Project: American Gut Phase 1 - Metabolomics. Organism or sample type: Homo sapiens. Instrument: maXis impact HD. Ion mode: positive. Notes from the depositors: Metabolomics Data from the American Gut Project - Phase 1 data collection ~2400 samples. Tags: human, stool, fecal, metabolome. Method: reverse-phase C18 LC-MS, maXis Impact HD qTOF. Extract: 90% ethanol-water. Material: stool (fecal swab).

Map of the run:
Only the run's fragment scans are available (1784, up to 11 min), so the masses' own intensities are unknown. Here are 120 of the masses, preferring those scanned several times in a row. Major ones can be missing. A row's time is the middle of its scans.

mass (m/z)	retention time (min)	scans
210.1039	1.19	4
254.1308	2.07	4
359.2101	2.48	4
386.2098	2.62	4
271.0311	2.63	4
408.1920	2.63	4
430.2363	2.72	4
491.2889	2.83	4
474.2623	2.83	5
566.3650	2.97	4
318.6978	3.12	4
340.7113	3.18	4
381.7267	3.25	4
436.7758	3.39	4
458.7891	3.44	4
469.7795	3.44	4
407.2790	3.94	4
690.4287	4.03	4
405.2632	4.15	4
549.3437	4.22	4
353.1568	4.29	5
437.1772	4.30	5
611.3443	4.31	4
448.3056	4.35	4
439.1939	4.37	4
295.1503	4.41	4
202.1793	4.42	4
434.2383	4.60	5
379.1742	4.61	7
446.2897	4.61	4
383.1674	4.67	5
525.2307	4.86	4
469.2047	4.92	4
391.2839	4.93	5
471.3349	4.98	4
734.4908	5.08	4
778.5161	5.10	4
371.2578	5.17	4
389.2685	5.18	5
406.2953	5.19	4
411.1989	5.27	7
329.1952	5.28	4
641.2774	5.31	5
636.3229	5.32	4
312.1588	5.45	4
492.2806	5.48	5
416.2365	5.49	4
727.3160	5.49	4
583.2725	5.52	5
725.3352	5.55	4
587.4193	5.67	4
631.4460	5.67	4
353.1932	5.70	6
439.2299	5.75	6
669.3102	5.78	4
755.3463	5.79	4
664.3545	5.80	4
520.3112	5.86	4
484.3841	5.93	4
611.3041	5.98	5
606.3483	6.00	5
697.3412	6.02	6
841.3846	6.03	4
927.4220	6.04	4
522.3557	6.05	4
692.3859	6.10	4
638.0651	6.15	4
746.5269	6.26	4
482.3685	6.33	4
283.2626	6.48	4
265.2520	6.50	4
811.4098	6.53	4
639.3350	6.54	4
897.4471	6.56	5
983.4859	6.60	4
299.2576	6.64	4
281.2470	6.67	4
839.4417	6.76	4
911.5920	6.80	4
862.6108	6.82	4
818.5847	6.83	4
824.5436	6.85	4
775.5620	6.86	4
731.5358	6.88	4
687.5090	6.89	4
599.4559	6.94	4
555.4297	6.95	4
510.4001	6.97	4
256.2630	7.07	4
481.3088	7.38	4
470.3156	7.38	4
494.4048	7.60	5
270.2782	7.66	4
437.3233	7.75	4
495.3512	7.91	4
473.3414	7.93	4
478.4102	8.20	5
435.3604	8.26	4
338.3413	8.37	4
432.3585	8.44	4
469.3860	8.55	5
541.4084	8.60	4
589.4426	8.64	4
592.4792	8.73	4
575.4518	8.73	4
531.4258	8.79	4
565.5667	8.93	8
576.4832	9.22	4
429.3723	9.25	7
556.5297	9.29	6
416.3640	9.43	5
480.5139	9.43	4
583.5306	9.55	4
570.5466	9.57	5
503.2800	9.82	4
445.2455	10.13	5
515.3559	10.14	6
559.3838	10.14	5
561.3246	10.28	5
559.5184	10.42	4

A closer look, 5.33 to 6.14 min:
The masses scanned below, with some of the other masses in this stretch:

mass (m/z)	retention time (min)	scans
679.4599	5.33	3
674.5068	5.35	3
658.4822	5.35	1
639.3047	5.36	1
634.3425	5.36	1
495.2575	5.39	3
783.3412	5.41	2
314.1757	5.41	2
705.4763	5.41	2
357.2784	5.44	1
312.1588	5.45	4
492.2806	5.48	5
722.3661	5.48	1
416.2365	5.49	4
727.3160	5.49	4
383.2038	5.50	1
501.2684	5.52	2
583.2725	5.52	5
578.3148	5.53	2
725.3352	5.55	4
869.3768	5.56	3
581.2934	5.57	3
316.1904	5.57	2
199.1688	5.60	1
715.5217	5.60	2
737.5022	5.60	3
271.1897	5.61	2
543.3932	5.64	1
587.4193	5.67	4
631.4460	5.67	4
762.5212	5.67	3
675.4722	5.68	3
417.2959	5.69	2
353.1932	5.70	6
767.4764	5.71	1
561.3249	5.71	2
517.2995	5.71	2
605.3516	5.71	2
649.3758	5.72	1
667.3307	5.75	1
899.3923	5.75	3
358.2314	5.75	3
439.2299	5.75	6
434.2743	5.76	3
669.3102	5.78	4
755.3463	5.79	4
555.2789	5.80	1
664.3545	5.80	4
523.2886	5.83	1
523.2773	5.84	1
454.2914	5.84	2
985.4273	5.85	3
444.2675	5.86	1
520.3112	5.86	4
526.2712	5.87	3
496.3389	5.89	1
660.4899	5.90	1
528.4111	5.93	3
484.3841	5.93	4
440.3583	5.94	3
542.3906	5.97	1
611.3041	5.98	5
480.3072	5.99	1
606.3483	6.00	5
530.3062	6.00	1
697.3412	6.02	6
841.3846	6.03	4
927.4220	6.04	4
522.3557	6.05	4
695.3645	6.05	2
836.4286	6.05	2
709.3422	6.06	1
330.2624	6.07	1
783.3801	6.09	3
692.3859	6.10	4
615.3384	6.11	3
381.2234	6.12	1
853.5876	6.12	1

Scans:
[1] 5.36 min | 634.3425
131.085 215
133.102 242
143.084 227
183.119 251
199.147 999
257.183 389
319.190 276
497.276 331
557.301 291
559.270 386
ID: Best ion formula, uncertain: C30H52NO13+. This ion alone may not settle the call.
Peaks: 319.190: C19H27O4+ | 199.147: C15H19+ | 143.084: C11H11+ | 133.102: C10H13+ | 131.085: C10H11+

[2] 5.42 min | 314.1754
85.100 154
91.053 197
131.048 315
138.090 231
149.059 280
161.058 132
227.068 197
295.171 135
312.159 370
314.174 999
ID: Best ion formula, uncertain: C19H24NO3+.

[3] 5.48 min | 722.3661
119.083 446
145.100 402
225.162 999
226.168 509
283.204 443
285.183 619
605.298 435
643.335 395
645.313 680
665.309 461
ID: Small ions: 145.100 C11H13+. No confident formula. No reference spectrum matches.

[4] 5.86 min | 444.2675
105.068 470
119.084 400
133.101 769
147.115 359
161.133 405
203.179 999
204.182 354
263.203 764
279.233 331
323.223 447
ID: Small ions: 161.133 C12H17+, 133.101 C10H13+. No confident formula. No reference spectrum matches.

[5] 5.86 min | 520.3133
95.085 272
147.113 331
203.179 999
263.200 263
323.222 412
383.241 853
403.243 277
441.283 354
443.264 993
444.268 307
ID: Small ions: 95.085 C7H11+. No confident formula. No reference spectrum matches.

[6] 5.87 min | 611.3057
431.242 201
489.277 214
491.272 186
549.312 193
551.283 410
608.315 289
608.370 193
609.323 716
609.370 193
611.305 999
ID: Best ion formula, uncertain: C29H48NaO12+. A better scan would help confirm this.

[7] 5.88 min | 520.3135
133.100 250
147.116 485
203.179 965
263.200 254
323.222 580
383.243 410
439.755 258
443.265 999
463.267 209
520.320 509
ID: Small ions: 133.100 C10H13+. No confident formula. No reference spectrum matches.

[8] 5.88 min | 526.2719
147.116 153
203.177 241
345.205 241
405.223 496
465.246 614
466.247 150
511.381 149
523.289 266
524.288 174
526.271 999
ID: Small ions: 147.116 C11H15+. No confident formula. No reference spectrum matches.

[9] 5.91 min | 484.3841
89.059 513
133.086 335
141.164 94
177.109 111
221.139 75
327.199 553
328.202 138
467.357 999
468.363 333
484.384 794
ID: Tentatively CCCCCCCCCCOCCOCCOCCOCCOCCOCCOCCO or a related isomer (C24H50O8, [M+NH4]+). Class: Organooxygen compounds.
Peaks: 484.384: C24H54NO8+ precursor | 467.357: C24H51O8+ (NH3 lost) | 327.199: C14H31O8+ | 221.139: C10H21O5+ | 141.164: C10H21+ | 133.086: C6H13O3+ | 89.059: C4H9O2+

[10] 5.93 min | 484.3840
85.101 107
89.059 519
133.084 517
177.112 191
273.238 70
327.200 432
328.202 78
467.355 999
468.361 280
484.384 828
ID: Tentatively CCCCCCCCCCOCCOCCOCCOCCOCCOCCOCCO or a related isomer (C24H50O8, [M+NH4]+). Class: Organooxygen compounds.
Peaks: 484.384: C24H54NO8+ precursor | 467.355: C24H51O8+ (NH3 lost) | 327.200: C14H31O8+ | 177.112: C8H17O4+ | 89.059: C4H9O2+ | 85.101: C6H13+

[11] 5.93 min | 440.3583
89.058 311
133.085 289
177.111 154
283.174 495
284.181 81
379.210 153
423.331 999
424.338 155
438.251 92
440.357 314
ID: Ion C22H50NO7+, likely [M+NH4]+ of C22H46O7; structure open. Class: Organooxygen compounds. A better scan would help confirm this.
Structure candidates for C22H46O7 [M+NH4]+, most likely first: CCCCCCCCCCOCCOCCOCCOCCOCCOCCO: 37% | CCCCCCCCC(C)OCCOCCOCCOCCOCCOCCO (in silico): 4% | CCCCCC(CCC)COCCOCCOCCOCCOCCOCCO: 4% | none of these: 55%
Peaks: 440.357: C22H50NO7+ precursor | 423.331: C22H47O7+ (NH3 lost) | 283.174: C12H27O7+ | 133.085: C6H13O3+

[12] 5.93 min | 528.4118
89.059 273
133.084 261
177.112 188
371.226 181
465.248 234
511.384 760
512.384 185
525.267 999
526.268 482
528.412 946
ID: Ion C26H58NO9+, likely [M+NH4]+ of C26H54O9; structure open.

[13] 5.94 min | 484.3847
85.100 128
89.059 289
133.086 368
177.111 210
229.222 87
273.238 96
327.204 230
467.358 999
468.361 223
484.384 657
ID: Ion C24H54NO8+, likely [M+NH4]+ of C24H50O8; structure open. A better scan would help confirm this.
Structure candidates for C24H50O8 [M+NH4]+, most likely first: CCCCCCCCCCOCCOCCOCCOCCOCCOCCOCCO: 24% | none of these: 76%
Peaks: 484.384: C24H54NO8+ precursor | 467.358: C24H51O8+ (NH3 lost) | 177.111: C8H17O4+ | 133.086: C6H13O3+ | 89.059: C4H9O2+ | 85.100: C6H13+

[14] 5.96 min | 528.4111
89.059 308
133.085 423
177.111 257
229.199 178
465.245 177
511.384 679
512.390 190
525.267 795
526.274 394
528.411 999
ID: Ion C26H58NO9+, likely [M+NH4]+ of C26H54O9; structure open.

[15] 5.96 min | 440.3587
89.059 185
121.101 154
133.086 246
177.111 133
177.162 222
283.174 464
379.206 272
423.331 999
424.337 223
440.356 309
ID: Ion C22H50NO7+, likely [M+NH4]+ of C22H46O7; structure open. Class: Organooxygen compounds. A better scan would help confirm this.
Structure candidates for C22H46O7 [M+NH4]+, most likely first: CCCCCCCCCCOCCOCCOCCOCCOCCOCCO: 37% | CCCCCCCCC(C)OCCOCCOCCOCCOCCOCCO (in silico): 4% | CCCCCC(CCC)COCCOCCOCCOCCOCCOCCO: 4% | none of these: 55%
Peaks: 440.356: C22H50NO7+ precursor | 423.331: C22H47O7+ (NH3 lost) | 283.174: C12H27O7+ | 177.111: C8H17O4+ | 133.086: C6H13O3+ | 121.101: C9H13+ | 89.059: C4H9O2+

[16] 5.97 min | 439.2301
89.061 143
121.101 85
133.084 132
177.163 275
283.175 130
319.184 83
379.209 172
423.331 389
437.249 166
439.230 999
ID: Best ion formula, uncertain: C21H36NaO8+. A better scan would help confirm this.

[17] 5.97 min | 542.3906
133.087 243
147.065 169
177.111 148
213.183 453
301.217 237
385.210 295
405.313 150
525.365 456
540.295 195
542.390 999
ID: Best ion formula, uncertain: C26H56NO10+. A better scan would help confirm this.

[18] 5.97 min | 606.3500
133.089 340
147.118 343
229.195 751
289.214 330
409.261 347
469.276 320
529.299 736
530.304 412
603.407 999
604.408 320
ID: Best ion formula, uncertain: C29H52NO12+. A better scan would help confirm this.

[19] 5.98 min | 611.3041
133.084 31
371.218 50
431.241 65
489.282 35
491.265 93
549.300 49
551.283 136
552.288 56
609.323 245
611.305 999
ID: Best ion formula, uncertain: C29H48NaO12+. A better scan would help confirm this.
Peaks: 611.305: C29H48NaO12+ precursor | 549.300: C28H46NaO9+ (CH2O3 lost) | 491.265: C27H39O8+ | 431.241: C23H36NaO6+ | 371.218: C21H32NaO4+

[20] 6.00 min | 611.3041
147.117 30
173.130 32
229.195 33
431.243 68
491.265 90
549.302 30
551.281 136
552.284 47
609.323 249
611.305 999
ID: Best ion formula, uncertain: C29H48NaO12+. A better scan would help confirm this.

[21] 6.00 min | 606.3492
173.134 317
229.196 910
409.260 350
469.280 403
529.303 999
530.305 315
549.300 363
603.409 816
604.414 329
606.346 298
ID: Best ion formula, uncertain: C29H52NO12+. A better scan would help confirm this.

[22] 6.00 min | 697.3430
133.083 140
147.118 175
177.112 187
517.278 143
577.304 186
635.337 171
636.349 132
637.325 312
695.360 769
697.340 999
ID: Best ion formula, uncertain: C33H54NaO14+. A better scan would help confirm this.

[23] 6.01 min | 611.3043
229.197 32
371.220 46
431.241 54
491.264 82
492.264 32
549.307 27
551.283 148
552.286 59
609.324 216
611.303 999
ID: Best ion formula, uncertain: C29H48NaO12+. A better scan would help confirm this.

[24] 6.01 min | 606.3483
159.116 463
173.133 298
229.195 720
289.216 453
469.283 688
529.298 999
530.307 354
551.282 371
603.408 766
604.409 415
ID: Best ion formula, uncertain: C29H52NO12+. A better scan would help confirm this.
Peaks: 530.307: C27H46O10+• | 529.298: C27H45O10+ (C2H7NO2 lost) | 469.283: C28H39NO5+• | 289.216: C19H29O2+ | 229.195: C17H25+ | 173.133: C13H17+ | 159.116: C12H15+

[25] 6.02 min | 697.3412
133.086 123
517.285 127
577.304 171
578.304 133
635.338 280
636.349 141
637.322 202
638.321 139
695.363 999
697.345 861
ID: No confident formula. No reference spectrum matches.

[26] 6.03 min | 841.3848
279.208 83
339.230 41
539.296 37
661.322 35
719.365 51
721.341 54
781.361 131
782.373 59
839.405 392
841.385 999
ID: Best ion formula, uncertain: C39H62NaO18+. This ion alone may not settle the call.

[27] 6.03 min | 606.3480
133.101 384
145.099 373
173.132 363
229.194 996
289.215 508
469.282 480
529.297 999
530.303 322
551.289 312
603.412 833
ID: Best ion formula, uncertain: C29H52NO12+. A better scan would help confirm this.
Peaks: 551.289: C25H45NO12+• | 529.297: C27H45O10+ (C2H7NO2 lost) | 469.282: C28H39NO5+• | 289.215: C19H29O2+ | 229.194: C17H25+ | 173.132: C13H17+ | 133.101: C10H13+

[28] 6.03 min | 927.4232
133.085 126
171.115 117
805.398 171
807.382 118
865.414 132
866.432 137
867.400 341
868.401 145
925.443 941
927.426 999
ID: Mass differences fit C2H4O2 to 867.400. No confident formula. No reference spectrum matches.

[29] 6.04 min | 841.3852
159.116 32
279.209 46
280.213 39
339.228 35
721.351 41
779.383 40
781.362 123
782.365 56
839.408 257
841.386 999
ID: Best ion formula, uncertain: C39H62NaO18+. This ion alone may not settle the call.
Peaks: 841.386: C39H62NaO18+ precursor | 779.383: C38H60NaO15+ (CH2O3 lost) | 339.228: C21H32NaO2+ | 159.116: C12H15+

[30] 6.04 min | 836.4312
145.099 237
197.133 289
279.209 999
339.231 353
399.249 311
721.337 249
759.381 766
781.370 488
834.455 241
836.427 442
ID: Best ion formula, uncertain: C39H66NO18+. A better scan would help confirm this.
Peaks: 836.427: C39H66NO18+ precursor | 781.370: C35H59NO18+• | 759.381: C37H59O16+ (C2H7NO2 lost) | 339.231: C23H31O2+ | 279.209: C21H27+ | 197.133: C15H17+

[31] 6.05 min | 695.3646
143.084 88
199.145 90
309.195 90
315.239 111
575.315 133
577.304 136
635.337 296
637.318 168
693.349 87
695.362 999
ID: The ion is C36H55O13+. A better scan would help confirm this.

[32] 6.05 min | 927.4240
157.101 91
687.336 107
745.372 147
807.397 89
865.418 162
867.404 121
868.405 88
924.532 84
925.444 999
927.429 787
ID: Mass differences fit C2H4O2 to 867.404. Small ions: 157.101 C12H13+. No confident formula. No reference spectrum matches.

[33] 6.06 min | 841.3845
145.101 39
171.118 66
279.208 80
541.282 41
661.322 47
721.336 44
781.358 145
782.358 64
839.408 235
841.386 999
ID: Best ion formula, uncertain: C39H62NaO18+. This ion alone may not settle the call.
Peaks: 841.386: C39H62NaO18+ precursor | 781.358: C37H58NaO16+ (C2H4O2 lost) | 721.336: C35H54NaO14+ | 145.101: C11H13+

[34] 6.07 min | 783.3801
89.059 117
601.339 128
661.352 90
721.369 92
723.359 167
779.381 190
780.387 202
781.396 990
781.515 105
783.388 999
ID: Mass differences fit C2H4O2 to 723.359. Small ions: 89.059 C4H9O2+. No confident formula. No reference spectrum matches.

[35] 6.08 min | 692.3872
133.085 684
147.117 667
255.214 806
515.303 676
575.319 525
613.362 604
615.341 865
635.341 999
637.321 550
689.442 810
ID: Best ion formula, uncertain: C33H58NO14+. A better scan would help confirm this.

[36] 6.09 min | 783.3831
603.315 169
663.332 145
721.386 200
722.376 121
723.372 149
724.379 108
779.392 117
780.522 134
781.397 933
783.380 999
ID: No confident formula. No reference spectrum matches.

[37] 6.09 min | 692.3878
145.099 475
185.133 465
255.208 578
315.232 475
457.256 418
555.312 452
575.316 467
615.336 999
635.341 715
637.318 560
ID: Best ion formula, uncertain: C33H58NO14+. A better scan would help confirm this.

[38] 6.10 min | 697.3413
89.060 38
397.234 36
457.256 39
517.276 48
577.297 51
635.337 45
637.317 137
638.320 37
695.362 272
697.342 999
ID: Best ion formula, uncertain: C33H54NaO14+. A better scan would help confirm this.
Peaks: 697.342: C33H54NaO14+ precursor | 637.317: C31H50NaO12+ (C2H4O2 lost) | 635.337: C32H52NaO11+ (CH2O3 lost) | 517.276: C27H42NaO8+ | 457.256: C25H38NaO6+ | 397.234: C23H34NaO4+ | 89.060: C4H9O2+

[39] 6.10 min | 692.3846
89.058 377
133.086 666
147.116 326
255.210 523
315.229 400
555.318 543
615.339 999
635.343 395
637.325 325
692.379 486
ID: Best ion formula, uncertain: C33H58NO14+. A better scan would help confirm this.

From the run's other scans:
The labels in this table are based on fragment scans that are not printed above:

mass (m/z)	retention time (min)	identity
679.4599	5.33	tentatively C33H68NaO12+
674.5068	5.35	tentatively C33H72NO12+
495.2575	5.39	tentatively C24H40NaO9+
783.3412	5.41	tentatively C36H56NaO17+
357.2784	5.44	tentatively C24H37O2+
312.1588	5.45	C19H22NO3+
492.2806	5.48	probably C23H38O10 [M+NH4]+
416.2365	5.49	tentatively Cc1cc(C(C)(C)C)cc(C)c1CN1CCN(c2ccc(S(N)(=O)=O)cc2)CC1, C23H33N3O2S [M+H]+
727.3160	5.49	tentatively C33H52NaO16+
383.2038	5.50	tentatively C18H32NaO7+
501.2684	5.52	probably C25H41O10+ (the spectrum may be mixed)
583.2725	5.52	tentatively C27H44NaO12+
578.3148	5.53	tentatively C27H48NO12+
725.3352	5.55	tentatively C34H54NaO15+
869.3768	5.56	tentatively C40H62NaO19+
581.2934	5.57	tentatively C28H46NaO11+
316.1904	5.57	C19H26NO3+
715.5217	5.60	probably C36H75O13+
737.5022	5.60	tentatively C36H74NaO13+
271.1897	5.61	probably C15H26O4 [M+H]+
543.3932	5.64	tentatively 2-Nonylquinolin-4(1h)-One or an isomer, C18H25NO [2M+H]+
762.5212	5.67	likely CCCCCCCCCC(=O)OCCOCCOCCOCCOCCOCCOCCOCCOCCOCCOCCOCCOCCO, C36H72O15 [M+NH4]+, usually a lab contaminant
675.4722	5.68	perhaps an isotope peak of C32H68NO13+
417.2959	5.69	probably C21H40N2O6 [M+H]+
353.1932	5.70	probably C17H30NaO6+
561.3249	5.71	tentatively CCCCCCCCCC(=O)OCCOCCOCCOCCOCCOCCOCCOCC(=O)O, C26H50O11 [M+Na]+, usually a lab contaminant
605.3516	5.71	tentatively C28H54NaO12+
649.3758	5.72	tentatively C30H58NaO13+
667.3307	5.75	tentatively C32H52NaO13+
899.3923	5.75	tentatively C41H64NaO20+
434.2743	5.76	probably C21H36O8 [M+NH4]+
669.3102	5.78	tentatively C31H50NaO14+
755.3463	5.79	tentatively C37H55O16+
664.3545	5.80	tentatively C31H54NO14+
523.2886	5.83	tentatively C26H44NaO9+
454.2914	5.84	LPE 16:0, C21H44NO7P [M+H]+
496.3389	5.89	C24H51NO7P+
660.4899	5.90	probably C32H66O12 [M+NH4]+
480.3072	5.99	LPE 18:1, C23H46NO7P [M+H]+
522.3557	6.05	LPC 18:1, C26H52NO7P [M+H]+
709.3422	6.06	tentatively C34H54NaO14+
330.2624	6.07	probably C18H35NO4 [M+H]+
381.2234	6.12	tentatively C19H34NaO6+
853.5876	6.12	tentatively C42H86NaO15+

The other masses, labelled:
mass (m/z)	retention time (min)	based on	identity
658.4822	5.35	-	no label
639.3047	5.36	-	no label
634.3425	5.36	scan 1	tentatively C30H52NO13+
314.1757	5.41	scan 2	tentatively C19H24NO3+
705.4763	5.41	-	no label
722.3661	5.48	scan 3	no label
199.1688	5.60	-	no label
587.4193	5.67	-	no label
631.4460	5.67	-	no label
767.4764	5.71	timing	probably [M+Na]+ of the molecule that gives 762.5212 (C36H72O15), usually a lab contaminant
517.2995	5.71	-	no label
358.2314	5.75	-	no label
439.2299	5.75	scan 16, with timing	probably [M+Na]+ of the molecule that gives 434.2743 (C21H36O8)
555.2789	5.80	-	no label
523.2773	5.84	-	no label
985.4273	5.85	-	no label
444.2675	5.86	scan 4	no label
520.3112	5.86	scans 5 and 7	no label
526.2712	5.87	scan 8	no label
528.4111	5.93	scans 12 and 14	probably C26H54O9 [M+NH4]+
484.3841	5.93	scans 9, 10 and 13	tentatively CCCCCCCCCCOCCOCCOCCOCCOCCOCCOCCO or an isomer, C24H50O8 [M+NH4]+, usually a lab contaminant
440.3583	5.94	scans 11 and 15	probably C22H46O7 [M+NH4]+
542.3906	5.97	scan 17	tentatively C26H56NO10+
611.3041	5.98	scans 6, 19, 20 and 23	tentatively C29H48NaO12+
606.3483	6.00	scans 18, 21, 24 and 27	tentatively C29H52NO12+
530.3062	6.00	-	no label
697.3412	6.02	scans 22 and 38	tentatively C33H54NaO14+
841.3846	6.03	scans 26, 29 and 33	tentatively C39H62NaO18+
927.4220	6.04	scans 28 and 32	no label
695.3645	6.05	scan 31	probably C36H55O13+
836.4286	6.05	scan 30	tentatively C39H66NO18+
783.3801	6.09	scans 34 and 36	no label
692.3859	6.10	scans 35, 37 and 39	tentatively C33H58NO14+
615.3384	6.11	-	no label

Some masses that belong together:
- At 5.67 min, 2 masses probably come from one molecule, likely CCCCCCCCCC(=O)OCCOCCOCCOCCOCCOCCOCCOCCOCCOCCOCCOCCOCCO (C36H72O15), usually a lab contaminant: 762.5212 [M+NH4]+ and 767.4764 [M+Na]+.
- At 5.76 min, 2 masses probably come from one molecule, C21H36O8: 434.2743 [M+NH4]+ and 439.2299 [M+Na]+.